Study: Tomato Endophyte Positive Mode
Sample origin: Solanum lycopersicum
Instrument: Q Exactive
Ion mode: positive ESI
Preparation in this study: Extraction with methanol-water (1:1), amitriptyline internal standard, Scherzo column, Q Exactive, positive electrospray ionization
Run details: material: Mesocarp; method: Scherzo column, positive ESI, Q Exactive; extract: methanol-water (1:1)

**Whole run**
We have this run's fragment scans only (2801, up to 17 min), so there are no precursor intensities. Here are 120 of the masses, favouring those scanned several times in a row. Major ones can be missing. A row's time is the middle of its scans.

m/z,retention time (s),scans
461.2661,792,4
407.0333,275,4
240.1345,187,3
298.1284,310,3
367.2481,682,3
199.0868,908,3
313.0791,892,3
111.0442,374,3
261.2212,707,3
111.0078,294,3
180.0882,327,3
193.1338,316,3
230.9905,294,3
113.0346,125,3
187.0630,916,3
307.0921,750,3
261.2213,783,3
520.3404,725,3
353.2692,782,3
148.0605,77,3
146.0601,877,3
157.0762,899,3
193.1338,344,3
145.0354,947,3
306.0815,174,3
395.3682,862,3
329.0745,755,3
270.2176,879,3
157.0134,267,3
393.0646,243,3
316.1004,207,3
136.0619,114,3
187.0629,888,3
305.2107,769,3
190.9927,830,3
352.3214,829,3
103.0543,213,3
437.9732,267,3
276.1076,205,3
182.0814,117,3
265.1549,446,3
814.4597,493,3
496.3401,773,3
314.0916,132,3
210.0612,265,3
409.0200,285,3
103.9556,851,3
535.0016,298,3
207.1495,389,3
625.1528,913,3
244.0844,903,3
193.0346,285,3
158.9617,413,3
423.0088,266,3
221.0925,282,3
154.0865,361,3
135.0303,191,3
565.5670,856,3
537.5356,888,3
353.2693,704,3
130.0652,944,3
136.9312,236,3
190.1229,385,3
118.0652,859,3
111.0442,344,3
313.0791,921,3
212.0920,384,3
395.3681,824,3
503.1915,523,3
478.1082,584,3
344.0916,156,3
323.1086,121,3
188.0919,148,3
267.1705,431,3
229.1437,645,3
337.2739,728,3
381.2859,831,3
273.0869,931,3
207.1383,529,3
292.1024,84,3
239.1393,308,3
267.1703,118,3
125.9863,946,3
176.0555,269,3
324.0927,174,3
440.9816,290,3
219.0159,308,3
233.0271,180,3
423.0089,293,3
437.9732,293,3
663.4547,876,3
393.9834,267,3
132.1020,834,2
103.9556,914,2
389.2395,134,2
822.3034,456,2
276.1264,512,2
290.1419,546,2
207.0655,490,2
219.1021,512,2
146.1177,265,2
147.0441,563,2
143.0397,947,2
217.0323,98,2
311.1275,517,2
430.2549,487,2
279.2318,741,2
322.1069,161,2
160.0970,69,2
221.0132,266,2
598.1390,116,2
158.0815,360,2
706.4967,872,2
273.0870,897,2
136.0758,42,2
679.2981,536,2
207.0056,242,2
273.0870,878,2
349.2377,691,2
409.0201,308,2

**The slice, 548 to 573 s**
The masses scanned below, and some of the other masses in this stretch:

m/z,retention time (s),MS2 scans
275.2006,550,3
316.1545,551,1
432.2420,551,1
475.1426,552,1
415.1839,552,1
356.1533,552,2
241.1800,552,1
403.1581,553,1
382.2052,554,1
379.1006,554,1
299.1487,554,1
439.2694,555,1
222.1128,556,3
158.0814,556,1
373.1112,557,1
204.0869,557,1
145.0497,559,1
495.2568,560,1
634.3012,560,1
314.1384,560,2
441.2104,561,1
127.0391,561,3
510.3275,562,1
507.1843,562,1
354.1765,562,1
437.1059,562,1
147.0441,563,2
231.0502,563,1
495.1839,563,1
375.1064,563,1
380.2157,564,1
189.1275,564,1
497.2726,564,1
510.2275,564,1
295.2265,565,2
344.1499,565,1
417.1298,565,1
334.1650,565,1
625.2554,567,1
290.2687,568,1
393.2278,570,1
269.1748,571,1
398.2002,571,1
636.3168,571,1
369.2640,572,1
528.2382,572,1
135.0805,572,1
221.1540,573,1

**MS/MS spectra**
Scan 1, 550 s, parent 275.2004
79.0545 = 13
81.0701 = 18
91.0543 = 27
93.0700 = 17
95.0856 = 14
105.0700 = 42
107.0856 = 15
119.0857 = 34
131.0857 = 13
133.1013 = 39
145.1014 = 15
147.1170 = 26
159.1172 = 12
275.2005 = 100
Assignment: The ion is C18H27O2+. Estimated probability 1.00.
Peak assignments: 79.0545 C6H7+ | 81.0701 C6H9+ | 91.0543 C7H7+ | 93.0700 C7H9+ | 95.0856 C7H11+ | 105.0700 C8H9+ | 107.0856 C8H11+ | 119.0857 C9H11+ | 131.0857 C10H11+ | 133.1013 C10H13+ | 145.1014 C11H13+ | 147.1170 C11H15+ | 159.1172 C12H15+ | 275.2005 C18H27O2+ (precursor)

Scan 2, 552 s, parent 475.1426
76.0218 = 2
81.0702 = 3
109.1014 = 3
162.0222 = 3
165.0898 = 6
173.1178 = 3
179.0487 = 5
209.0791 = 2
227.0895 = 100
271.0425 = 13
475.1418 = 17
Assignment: Likely formula C18H28O13 ([M+Na]+, ion C18H28NaO13+). Estimated probability 0.97.
Peak assignments: 165.0898 C8H14NaO2+ | 179.0487 C13H7O+ | 227.0895 C9H16NaO5+ | 271.0425 C9H12NaO8+ | 475.1418 C18H28NaO13+ (precursor)

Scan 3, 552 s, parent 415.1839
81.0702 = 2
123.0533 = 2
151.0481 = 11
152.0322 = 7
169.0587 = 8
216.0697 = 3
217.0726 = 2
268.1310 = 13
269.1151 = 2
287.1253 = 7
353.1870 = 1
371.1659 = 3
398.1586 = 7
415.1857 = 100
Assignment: Likely formula C20H28N2O6 ([M+Na]+, ion C20H28N2NaO6+). Estimated probability 0.97.
Chance of each structure for C20H28N2O6 [M+Na]+: 0.45 CC(C=CC1(O)C(C)=CC(=O)CC1(C)C)=CC(=O)NC(CCC(N)=O)C(=O)O | 0.55 something else
Peak assignments: 81.0702 C6H9+ | 123.0533 C4H8N2NaO+ | 151.0481 C5H8N2NaO2+ | 152.0322 C5H7NNaO3+ | 169.0587 C5H10N2NaO3+ | 268.1310 C15H19NNaO2+ | 269.1151 C15H18NaO3+ | 398.1586 C20H25NNaO6+ (loss of NH3) | 415.1857 C20H28N2NaO6+ (precursor)

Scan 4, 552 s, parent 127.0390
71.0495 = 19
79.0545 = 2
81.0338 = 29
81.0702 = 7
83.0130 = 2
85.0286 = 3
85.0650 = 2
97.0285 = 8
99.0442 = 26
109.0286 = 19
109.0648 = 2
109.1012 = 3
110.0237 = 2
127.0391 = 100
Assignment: The ion is C6H7O3+. Estimated probability 1.00.
Peak assignments: 71.0495 C4H7O+ (loss of C2O2) | 81.0338 C5H5O+ (loss of CH2O2) | 83.0130 C4H3O2+ (loss of C2H4O) | 85.0286 C4H5O2+ (loss of C2H2O) | 97.0285 C5H5O2+ (loss of CH2O) | 99.0442 C5H7O2+ (loss of CO) | 109.0286 C6H5O2+ (loss of H2O) | 127.0391 C6H7O3+ (precursor)

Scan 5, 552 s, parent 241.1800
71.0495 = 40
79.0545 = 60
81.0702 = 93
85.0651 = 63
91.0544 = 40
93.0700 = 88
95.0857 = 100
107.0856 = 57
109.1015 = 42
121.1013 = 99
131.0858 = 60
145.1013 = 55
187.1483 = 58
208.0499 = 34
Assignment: Likely formula C14H24O3 ([M+H]+, ion C14H25O3+). Estimated probability 0.92.
Peak assignments: 71.0495 C4H7O+ | 79.0545 C6H7+ | 81.0702 C6H9+ | 85.0651 C5H9O+ | 91.0544 C7H7+ | 93.0700 C7H9+ | 95.0857 C7H11+ | 107.0856 C8H11+ | 109.1015 C8H13+ | 121.1013 C9H13+ | 131.0858 C10H11+ | 145.1013 C11H13+ | 187.1483 C14H19+ (loss of 3 H2O)

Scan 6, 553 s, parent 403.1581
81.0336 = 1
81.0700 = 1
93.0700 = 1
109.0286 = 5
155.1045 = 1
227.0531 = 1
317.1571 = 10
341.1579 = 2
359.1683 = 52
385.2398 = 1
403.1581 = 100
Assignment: Likely formula C16H28O10 ([M+Na]+, ion C16H28NaO10+). Estimated probability 0.96.
Peak assignments: 109.0286 C6H5O2+ | 317.1571 C13H26NaO7+ (loss of C3H2O3) | 359.1683 C15H28NaO8+ (loss of CO2) | 403.1581 C16H28NaO10+ (precursor)

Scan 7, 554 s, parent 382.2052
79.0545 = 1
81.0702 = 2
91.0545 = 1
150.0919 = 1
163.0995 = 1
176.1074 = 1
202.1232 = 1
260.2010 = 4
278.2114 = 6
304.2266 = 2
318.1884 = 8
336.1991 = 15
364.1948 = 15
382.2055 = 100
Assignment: Best ion formula, uncertain: C20H32NO4S+. Estimated probability 0.70.
Peak assignments: 79.0545 C6H7+ | 81.0702 C6H9+ | 91.0545 C7H7+ | 150.0919 C9H12NO+ | 176.1074 C11H14NO+ | 202.1232 C13H16NO+ | 260.2010 C17H26NO+ | 278.2114 C17H28NO2+ | 304.2266 C19H30NO2+ (loss of CH2O2S) | 318.1884 C19H28NOS+ (loss of CH2O2 + H2O) | 336.1991 C19H30NO2S+ (loss of CH2O2) | 364.1948 C20H30NO3S+ (loss of H2O) | 382.2055 C20H32NO4S+ (precursor)

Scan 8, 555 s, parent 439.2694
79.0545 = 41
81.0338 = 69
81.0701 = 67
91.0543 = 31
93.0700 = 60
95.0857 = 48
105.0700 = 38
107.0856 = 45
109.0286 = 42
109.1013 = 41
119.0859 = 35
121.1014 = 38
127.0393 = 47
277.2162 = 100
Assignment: The ion is C24H39O7+. Estimated probability 0.98.
Peak assignments: 79.0545 C6H7+ | 81.0338 C5H5O+ | 81.0701 C6H9+ | 91.0543 C7H7+ | 93.0700 C7H9+ | 95.0857 C7H11+ | 105.0700 C8H9+ | 107.0856 C8H11+ | 109.0286 C6H5O2+ | 109.1013 C8H13+ | 119.0859 C9H11+ | 121.1014 C9H13+ | 127.0393 C6H7O3+ | 277.2162 C18H29O2+

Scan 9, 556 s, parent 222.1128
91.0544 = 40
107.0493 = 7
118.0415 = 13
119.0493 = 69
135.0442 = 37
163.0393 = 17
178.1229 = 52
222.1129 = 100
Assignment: The ion is C12H16NO3+. Estimated probability 1.00.
Peak assignments: 91.0544 C7H7+ | 107.0493 C7H7O+ | 118.0415 C8H6O+• | 119.0493 C8H7O+ | 135.0442 C8H7O2+ (loss of C4H9NO) | 163.0393 C9H7O3+ (loss of C3H9N) | 178.1229 C11H16NO+ (loss of CO2) | 222.1129 C12H16NO3+ (precursor)

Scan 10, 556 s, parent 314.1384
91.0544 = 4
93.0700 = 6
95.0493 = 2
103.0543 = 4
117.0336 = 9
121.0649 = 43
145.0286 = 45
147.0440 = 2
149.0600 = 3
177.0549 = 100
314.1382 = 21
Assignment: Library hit: feruloyltyramine; C18H19NO4; [M+H]+; COc1cc(C=CC(=O)NCCc2ccc(O)cc2)ccc1O.
Peak assignments: 91.0544 C7H7+ benzyl/tropylium | 93.0700 C7H9+ | 103.0543 C8H7+ | 117.0336 C8H5O+ | 121.0649 C8H9O+ (piece *CCc1ccc(O)cc1) | 145.0286 C9H5O2+ | 147.0440 C9H7O2+ coumaroyl acylium | 149.0600 C9H9O2+ (piece *C=Cc1ccc(O)c(OC)c1) | 177.0549 C10H9O3+ feruloyl acylium | 314.1382 C18H20NO4+ (precursor)

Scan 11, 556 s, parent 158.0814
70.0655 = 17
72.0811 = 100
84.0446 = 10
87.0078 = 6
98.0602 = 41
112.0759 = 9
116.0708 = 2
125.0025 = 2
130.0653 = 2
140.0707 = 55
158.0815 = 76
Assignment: The ion is C7H12NO3+. Estimated probability 0.98.
Peak assignments: 70.0655 C4H8N+ (loss of C3H4O3) | 72.0811 C4H10N+ (loss of C3H2O3) | 84.0446 C4H6NO+ (loss of C3H6O2) | 87.0078 C3H3O3+ (loss of C4H9N) | 98.0602 C5H8NO+ (loss of C2H4O2) | 112.0759 C6H10NO+ (loss of CH2O2) | 140.0707 C7H10NO2+ (loss of H2O) | 158.0815 C7H12NO3+ (precursor)

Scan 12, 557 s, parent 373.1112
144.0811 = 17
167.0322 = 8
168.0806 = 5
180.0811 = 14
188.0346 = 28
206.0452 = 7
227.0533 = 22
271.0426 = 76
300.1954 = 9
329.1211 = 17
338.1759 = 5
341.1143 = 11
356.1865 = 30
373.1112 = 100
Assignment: Likely formula C14H22O10 ([M+Na]+, ion C14H22NaO10+). Estimated probability 0.98.
Chance of each structure for C14H22O10 [M+Na]+: 0.09 CC(C)CC(=O)OC1OC(COC(=O)CC(=O)O)C(O)C(O)C1O (in silico) | 0.04 CCC(C)C(=O)OC1OC(COC(=O)CC(=O)O)C(O)C(O)C1O (in silico) | 0.87 something else
Peak assignments: 167.0322 C6H8NaO4+ | 227.0533 C8H12NaO6+ | 271.0426 C9H12NaO8+ | 329.1211 C13H22NaO8+ (loss of CO2) | 373.1112 C14H22NaO10+ (precursor)

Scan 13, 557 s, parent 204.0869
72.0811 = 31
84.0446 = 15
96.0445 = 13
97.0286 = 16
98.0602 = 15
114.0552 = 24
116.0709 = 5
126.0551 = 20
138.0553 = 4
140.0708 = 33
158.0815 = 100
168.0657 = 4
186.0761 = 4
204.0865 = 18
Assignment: Likely formula C8H13NO5 ([M+H]+, ion C8H14NO5+). Estimated probability 0.94.
Peak assignments: 72.0811 C4H10N+ | 84.0446 C4H6NO+ | 96.0445 C5H6NO+ | 97.0286 C5H5O2+ | 98.0602 C5H8NO+ | 114.0552 C5H8NO2+ (loss of C3H6O3) | 116.0709 C5H10NO2+ (loss of C3H4O3) | 126.0551 C6H8NO2+ (loss of C2H6O3) | 138.0553 C7H8NO2+ | 140.0708 C7H10NO2+ (loss of CH2O2 + H2O) | 158.0815 C7H12NO3+ (loss of CH2O2) | 168.0657 C8H10NO3+ (loss of 2 H2O) | 186.0761 C8H12NO4+ (loss of H2O) | 204.0865 C8H14NO5+ (precursor)

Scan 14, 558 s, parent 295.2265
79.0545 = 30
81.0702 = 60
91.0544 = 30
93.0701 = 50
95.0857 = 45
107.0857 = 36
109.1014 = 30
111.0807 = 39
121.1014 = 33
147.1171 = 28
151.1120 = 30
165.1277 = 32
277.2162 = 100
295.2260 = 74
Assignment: The ion is C18H31O3+. Estimated probability 1.00.
Peak assignments: 79.0545 C6H7+ | 81.0702 C6H9+ | 91.0544 C7H7+ | 93.0701 C7H9+ | 95.0857 C7H11+ | 107.0857 C8H11+ | 109.1014 C8H13+ | 111.0807 C7H11O+ | 121.1014 C9H13+ | 147.1171 C11H15+ | 151.1120 C10H15O+ | 165.1277 C11H17O+ | 277.2162 C18H29O2+ (loss of H2O) | 295.2260 C18H31O3+ (precursor)

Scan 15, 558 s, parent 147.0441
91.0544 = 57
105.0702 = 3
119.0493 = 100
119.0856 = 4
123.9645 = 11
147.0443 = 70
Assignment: The ion is C9H7O2+. Estimated probability 1.00.
Peak assignments: 91.0544 C7H7+ (loss of C2O2) | 119.0493 C8H7O+ (loss of CO) | 147.0443 C9H7O2+ (precursor)

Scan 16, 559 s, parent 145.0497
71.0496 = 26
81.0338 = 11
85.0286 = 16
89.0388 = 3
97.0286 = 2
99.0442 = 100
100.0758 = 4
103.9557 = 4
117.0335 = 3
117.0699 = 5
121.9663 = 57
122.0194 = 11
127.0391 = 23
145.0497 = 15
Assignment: The ion is C6H9O4+. Estimated probability 1.00.
Peak assignments: 71.0496 C4H7O+ (loss of C2H2O3) | 81.0338 C5H5O+ (loss of CH2O2 + H2O) | 85.0286 C4H5O2+ (loss of C2H4O2) | 99.0442 C5H7O2+ (loss of CH2O2) | 127.0391 C6H7O3+ (loss of H2O) | 145.0497 C6H9O4+ (precursor)

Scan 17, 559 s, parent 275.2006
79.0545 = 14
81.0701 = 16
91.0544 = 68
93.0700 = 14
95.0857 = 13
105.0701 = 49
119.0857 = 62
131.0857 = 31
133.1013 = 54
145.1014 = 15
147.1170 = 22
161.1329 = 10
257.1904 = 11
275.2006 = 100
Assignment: The ion is C18H27O2+. Estimated probability 1.00.
Peak assignments: 79.0545 C6H7+ | 81.0701 C6H9+ | 91.0544 C7H7+ | 93.0700 C7H9+ | 95.0857 C7H11+ | 105.0701 C8H9+ | 119.0857 C9H11+ | 131.0857 C10H11+ | 133.1013 C10H13+ | 145.1014 C11H13+ | 147.1170 C11H15+ | 161.1329 C12H17+ | 257.1904 C18H25O+ (loss of H2O) | 275.2006 C18H27O2+ (precursor)

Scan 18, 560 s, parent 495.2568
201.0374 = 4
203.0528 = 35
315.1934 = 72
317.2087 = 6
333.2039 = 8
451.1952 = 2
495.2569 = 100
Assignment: Likely formula C24H40O9 ([M+Na]+, ion C24H40NaO9+). Estimated probability 0.96.
Peak assignments: 201.0374 C6H10NaO6+ | 203.0528 C6H12NaO6+ | 315.1934 C18H28NaO3+ | 317.2087 C18H30NaO3+ | 333.2039 C18H30NaO4+ | 495.2569 C24H40NaO9+ (precursor)

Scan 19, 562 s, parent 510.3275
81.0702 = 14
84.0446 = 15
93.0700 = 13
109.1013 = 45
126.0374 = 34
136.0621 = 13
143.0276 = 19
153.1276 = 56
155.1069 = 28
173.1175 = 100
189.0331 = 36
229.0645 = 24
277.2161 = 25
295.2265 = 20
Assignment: Likely formula C24H44O10 ([M+NH4]+, ion C24H48NO10+). Estimated probability 0.98.
Peak assignments: 81.0702 C6H9+ | 93.0700 C7H9+ | 109.1013 C8H13+ | 153.1276 C10H17O+ | 155.1069 C9H15O2+ | 173.1175 C9H17O3+ | 277.2161 C18H29O2+

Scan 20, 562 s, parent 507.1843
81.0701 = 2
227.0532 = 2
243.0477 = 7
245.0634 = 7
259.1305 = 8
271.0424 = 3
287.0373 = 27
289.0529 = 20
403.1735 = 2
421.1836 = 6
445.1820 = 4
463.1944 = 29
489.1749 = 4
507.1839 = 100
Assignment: Likely formula C23H32O11 ([M+Na]+, ion C23H32NaO11+). Estimated probability 0.93.
Peak assignments: 81.0701 C6H9+ | 227.0532 C8H12NaO6+ | 243.0477 C8H12NaO7+ | 245.0634 C8H14NaO7+ | 259.1305 C14H20NaO3+ | 271.0424 C9H12NaO8+ | 287.0373 C9H12NaO9+ | 289.0529 C9H14NaO9+ | 403.1735 C20H28NaO7+ | 421.1836 C20H30NaO8+ (loss of C3H2O3) | 445.1820 C22H30NaO8+ (loss of CH2O3) | 463.1944 C22H32NaO9+ (loss of CO2) | 489.1749 C23H30NaO10+ (loss of H2O) | 507.1839 C23H32NaO11+ (precursor)

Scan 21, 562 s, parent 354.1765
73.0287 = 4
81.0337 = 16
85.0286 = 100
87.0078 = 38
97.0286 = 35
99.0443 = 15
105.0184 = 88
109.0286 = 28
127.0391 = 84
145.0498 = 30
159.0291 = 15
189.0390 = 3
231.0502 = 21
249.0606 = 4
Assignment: Likely formula C14H24O9 ([M+NH4]+, ion C14H28NO9+). Estimated probability 1.00. Likely class: Fatty Acyls.
Chance of each structure for C14H24O9 [M+NH4]+: 0.07 CC(C)CCOC1OC(COC(=O)CC(=O)O)C(O)C(O)C1O (in silico) | 0.05 CCCCCOC1OC(COC(=O)CC(=O)O)C(O)C(O)C1O (in silico) | 0.88 something else
Peak assignments: 73.0287 C3H5O2+ | 81.0337 C5H5O+ | 85.0286 C4H5O2+ | 87.0078 C3H3O3+ | 97.0286 C5H5O2+ | 99.0443 C5H7O2+ | 105.0184 C3H5O4+ | 109.0286 C6H5O2+ | 127.0391 C6H7O3+ | 145.0498 C6H9O4+ | 159.0291 C6H7O5+

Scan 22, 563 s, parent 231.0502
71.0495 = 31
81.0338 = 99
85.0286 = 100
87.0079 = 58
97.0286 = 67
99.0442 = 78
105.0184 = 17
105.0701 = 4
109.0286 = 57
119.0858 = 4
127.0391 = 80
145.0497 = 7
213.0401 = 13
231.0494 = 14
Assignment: The ion is C9H11O7+. Estimated probability 0.99.
Peak assignments: 71.0495 C4H7O+ | 81.0338 C5H5O+ | 85.0286 C4H5O2+ | 87.0079 C3H3O3+ | 97.0286 C5H5O2+ | 99.0442 C5H7O2+ | 105.0184 C3H5O4+ | 109.0286 C6H5O2+ | 127.0391 C6H7O3+ | 145.0497 C6H9O4+ (loss of C3H2O3) | 213.0401 C9H9O6+ (loss of H2O) | 231.0494 C9H11O7+ (precursor)

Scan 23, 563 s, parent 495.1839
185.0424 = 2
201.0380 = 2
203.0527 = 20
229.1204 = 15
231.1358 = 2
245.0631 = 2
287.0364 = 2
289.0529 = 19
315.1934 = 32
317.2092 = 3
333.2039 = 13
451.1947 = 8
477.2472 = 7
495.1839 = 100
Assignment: Likely formula C22H32O11 ([M+Na]+, ion C22H32NaO11+). Estimated probability 0.99.
Peak assignments: 185.0424 C6H10NaO5+ | 201.0380 C6H10NaO6+ | 203.0527 C6H12NaO6+ | 229.1204 C13H18NaO2+ | 231.1358 C13H20NaO2+ | 245.0631 C8H14NaO7+ | 289.0529 C9H14NaO9+ | 315.1934 C18H28NaO3+ | 317.2092 C18H30NaO3+ | 333.2039 C18H30NaO4+ | 451.1947 C21H32NaO9+ (loss of CO2) | 495.1839 C22H32NaO11+ (precursor)

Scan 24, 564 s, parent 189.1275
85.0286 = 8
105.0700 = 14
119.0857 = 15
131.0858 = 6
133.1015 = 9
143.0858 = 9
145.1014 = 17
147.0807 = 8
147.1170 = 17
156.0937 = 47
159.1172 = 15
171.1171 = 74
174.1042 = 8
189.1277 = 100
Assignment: The ion is C13H17O+. Estimated probability 1.00.
Peak assignments: 105.0700 C8H9+ (loss of C5H8O) | 119.0857 C9H11+ (loss of C4H6O) | 131.0858 C10H11+ (loss of C3H6O) | 133.1015 C10H13+ (loss of C3H4O) | 143.0858 C11H11+ (loss of C2H6O) | 145.1014 C11H13+ (loss of C2H4O) | 147.0807 C10H11O+ (loss of C3H6) | 147.1170 C11H15+ (loss of C2H2O) | 156.0937 C12H12+• | 159.1172 C12H15+ (loss of CH2O) | 171.1171 C13H15+ (loss of H2O) | 174.1042 C12H14O+• | 189.1277 C13H17O+ (precursor)

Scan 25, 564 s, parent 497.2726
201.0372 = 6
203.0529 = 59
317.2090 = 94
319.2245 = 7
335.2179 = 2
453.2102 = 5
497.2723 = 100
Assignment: Likely formula C24H42O9 ([M+Na]+, ion C24H42NaO9+). Estimated probability 0.99.
Peak assignments: 201.0372 C6H10NaO6+ | 203.0529 C6H12NaO6+ | 317.2090 C18H30NaO3+ | 319.2245 C18H32NaO3+ | 453.2102 C21H34NaO9+ (loss of C3H8) | 497.2723 C24H42NaO9+ (precursor)

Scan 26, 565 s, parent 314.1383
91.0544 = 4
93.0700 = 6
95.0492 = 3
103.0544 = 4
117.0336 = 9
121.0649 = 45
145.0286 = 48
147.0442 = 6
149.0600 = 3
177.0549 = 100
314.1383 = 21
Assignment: [M+H]+, C18H19NO4, COc1cc(C=CC(=O)NCCc2ccc(O)cc2)ccc1O, feruloyltyramine [level 2].
Peak assignments: 91.0544 C7H7+ benzyl/tropylium | 93.0700 C7H9+ | 103.0544 C8H7+ | 117.0336 C8H5O+ | 121.0649 C8H9O+ (piece *CCc1ccc(O)cc1) | 145.0286 C9H5O2+ | 147.0442 C9H7O2+ coumaroyl acylium | 149.0600 C9H9O2+ (piece *C=Cc1ccc(O)c(OC)c1) | 177.0549 C10H9O3+ feruloyl acylium | 314.1383 C18H20NO4+ (precursor)

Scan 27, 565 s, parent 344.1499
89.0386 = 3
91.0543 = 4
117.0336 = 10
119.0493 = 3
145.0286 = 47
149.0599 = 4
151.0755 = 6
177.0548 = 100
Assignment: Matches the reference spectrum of n-feruloyl-3-methoxytyramine. Formula C19H21NO5, ion [M+H]+, structure COc1cc(C=CC(O)=NCCc2ccc(O)c(OC)c2)ccc1O.
Peak assignments: 117.0336 C8H5O+ | 119.0493 C8H7O+ | 145.0286 C9H5O2+ | 149.0599 C9H9O2+ | 151.0755 C9H11O2+ | 177.0548 C10H9O3+

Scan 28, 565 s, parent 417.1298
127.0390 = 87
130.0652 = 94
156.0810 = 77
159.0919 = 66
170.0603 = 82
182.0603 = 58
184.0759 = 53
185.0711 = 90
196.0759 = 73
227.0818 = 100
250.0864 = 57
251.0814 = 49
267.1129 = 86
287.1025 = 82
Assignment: Formula candidates: C20H21N2O8+, score 0.90. The first would be C20H20N2O8 as [M+H]+. Under C20H21N2O8+: assigned product ions: 287.1025 C15H15N2O4+, 267.1129 C16H15N2O2+, 251.0814 C15H11N2O2+, 250.0864 C16H12NO2+, 227.0818 C13H11N2O2+, 196.0759 C13H10NO+, 185.0711 C11H9N2O+, 184.0759 C12H10NO+, 182.0603 C12H8NO+, 170.0603 C11H8NO+, 159.0919 C10H11N2+, 156.0810 C11H10N+, 130.0652 C9H8N+, 127.0390 C6H7O3+.

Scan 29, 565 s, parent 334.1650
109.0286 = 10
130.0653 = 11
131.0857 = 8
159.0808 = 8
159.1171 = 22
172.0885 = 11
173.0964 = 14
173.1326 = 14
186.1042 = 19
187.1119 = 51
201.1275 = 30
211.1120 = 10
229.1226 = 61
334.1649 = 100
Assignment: Likely formula C18H23NO5 ([M+H]+, ion C18H24NO5+). Estimated probability 0.93.
Peak assignments: 109.0286 C6H5O2+ | 130.0653 C9H8N+ | 131.0857 C10H11+ | 159.0808 C11H11O+ | 159.1171 C12H15+ | 172.0885 C12H12O+• | 173.0964 C12H13O+ | 173.1326 C13H17+ | 186.1042 C13H14O+• | 187.1119 C13H15O+ | 201.1275 C14H17O+ | 211.1120 C15H15O+ | 229.1226 C15H17O2+ | 334.1649 C18H24NO5+ (precursor)

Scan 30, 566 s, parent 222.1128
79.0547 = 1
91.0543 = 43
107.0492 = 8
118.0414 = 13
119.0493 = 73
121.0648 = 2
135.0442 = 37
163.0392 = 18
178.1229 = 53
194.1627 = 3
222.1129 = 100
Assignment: The ion is C12H16NO3+. Estimated probability 1.00.
Peak assignments: 91.0543 C7H7+ | 107.0492 C7H7O+ | 118.0414 C8H6O+• | 119.0493 C8H7O+ | 135.0442 C8H7O2+ (loss of C4H9NO) | 163.0392 C9H7O3+ (loss of C3H9N) | 178.1229 C11H16NO+ (loss of CO2) | 222.1129 C12H16NO3+ (precursor)

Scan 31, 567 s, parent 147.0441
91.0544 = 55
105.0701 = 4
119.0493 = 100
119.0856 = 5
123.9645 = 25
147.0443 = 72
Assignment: The ion is C9H7O2+. Estimated probability 1.00.
Peak assignments: 91.0544 C7H7+ (loss of C2O2) | 119.0493 C8H7O+ (loss of CO) | 147.0443 C9H7O2+ (precursor)

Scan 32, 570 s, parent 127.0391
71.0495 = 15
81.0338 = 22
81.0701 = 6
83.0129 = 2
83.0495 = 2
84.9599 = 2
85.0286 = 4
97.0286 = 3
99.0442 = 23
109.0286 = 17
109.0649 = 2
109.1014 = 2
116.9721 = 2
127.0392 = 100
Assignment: The ion is C6H7O3+. Estimated probability 1.00.
Peak assignments: 71.0495 C4H7O+ (loss of C2O2) | 81.0338 C5H5O+ (loss of CH2O2) | 83.0129 C4H3O2+ (loss of C2H4O) | 83.0495 C5H7O+ (loss of CO2) | 85.0286 C4H5O2+ (loss of C2H2O) | 97.0286 C5H5O2+ (loss of CH2O) | 99.0442 C5H7O2+ (loss of CO) | 109.0286 C6H5O2+ (loss of H2O) | 127.0392 C6H7O3+ (precursor)

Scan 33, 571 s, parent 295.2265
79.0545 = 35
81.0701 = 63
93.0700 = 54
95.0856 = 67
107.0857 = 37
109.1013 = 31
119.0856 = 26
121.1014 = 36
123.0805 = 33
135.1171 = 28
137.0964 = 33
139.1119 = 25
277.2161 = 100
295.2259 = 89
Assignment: The ion is C18H31O3+. Estimated probability 1.00.
Peak assignments: 79.0545 C6H7+ | 81.0701 C6H9+ | 93.0700 C7H9+ | 95.0856 C7H11+ | 107.0857 C8H11+ | 109.1013 C8H13+ | 119.0856 C9H11+ | 121.1014 C9H13+ | 123.0805 C8H11O+ | 135.1171 C10H15+ | 137.0964 C9H13O+ | 139.1119 C9H15O+ | 277.2161 C18H29O2+ (loss of H2O) | 295.2259 C18H31O3+ (precursor)

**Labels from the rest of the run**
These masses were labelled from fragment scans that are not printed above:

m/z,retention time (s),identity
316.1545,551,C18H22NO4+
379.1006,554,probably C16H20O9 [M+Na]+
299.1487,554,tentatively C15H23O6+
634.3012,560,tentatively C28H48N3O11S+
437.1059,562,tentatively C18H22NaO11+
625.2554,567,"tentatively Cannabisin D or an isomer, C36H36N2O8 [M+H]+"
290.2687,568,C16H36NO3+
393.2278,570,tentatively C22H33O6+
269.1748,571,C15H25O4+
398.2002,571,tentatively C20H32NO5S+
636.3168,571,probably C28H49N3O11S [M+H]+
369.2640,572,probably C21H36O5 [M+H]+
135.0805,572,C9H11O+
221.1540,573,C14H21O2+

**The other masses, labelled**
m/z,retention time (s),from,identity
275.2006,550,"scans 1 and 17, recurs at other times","C18H27O2+ (perhaps background, or a peak's tail)"
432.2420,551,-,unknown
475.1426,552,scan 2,probably C18H28O13 [M+Na]+
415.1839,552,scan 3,probably C20H28N2O6 [M+Na]+
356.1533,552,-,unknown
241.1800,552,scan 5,probably C14H24O3 [M+H]+
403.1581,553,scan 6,probably C16H28O10 [M+Na]+
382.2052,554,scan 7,tentatively C20H32NO4S+
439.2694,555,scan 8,C24H39O7+
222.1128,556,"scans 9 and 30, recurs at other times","C12H16NO3+ (perhaps background, or a peak's tail)"
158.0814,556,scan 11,C7H12NO3+
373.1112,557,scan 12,probably C14H22O10 [M+Na]+
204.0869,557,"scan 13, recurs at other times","probably C8H13NO5 [M+H]+ (perhaps background, or a peak's tail)"
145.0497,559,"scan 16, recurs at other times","C6H9O4+ (perhaps background, or a peak's tail)"
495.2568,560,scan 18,probably C24H40O9 [M+Na]+
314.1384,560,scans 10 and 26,"putatively feruloyltyramine, C18H19NO4 [M+H]+"
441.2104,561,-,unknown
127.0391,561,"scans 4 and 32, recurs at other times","C6H7O3+ (perhaps background, or a peak's tail)"
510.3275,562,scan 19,probably C24H44O10 [M+NH4]+
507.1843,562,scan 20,probably C23H32O11 [M+Na]+
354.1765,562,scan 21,probably C14H24O9 [M+NH4]+
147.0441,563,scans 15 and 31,C9H7O2+
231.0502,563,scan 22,C9H11O7+
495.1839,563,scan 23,probably C22H32O11 [M+Na]+
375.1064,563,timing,probably [M+K]+ of the molecule that gives 354.1765 (C14H24O9)
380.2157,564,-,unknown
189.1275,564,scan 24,C13H17O+
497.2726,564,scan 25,probably C24H42O9 [M+Na]+
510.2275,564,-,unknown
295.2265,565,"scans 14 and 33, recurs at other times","C18H31O3+ (perhaps background, or a peak's tail)"
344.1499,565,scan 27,"putatively n-feruloyl-3-methoxytyramine, C19H21NO5 [M+H]+"
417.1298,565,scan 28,unknown
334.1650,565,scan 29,probably C18H23NO5 [M+H]+
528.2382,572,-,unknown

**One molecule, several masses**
- At 562 s, 2 masses probably come from one molecule, C14H24O9: 354.1765 [M+NH4]+ and 375.1064 [M+K]+.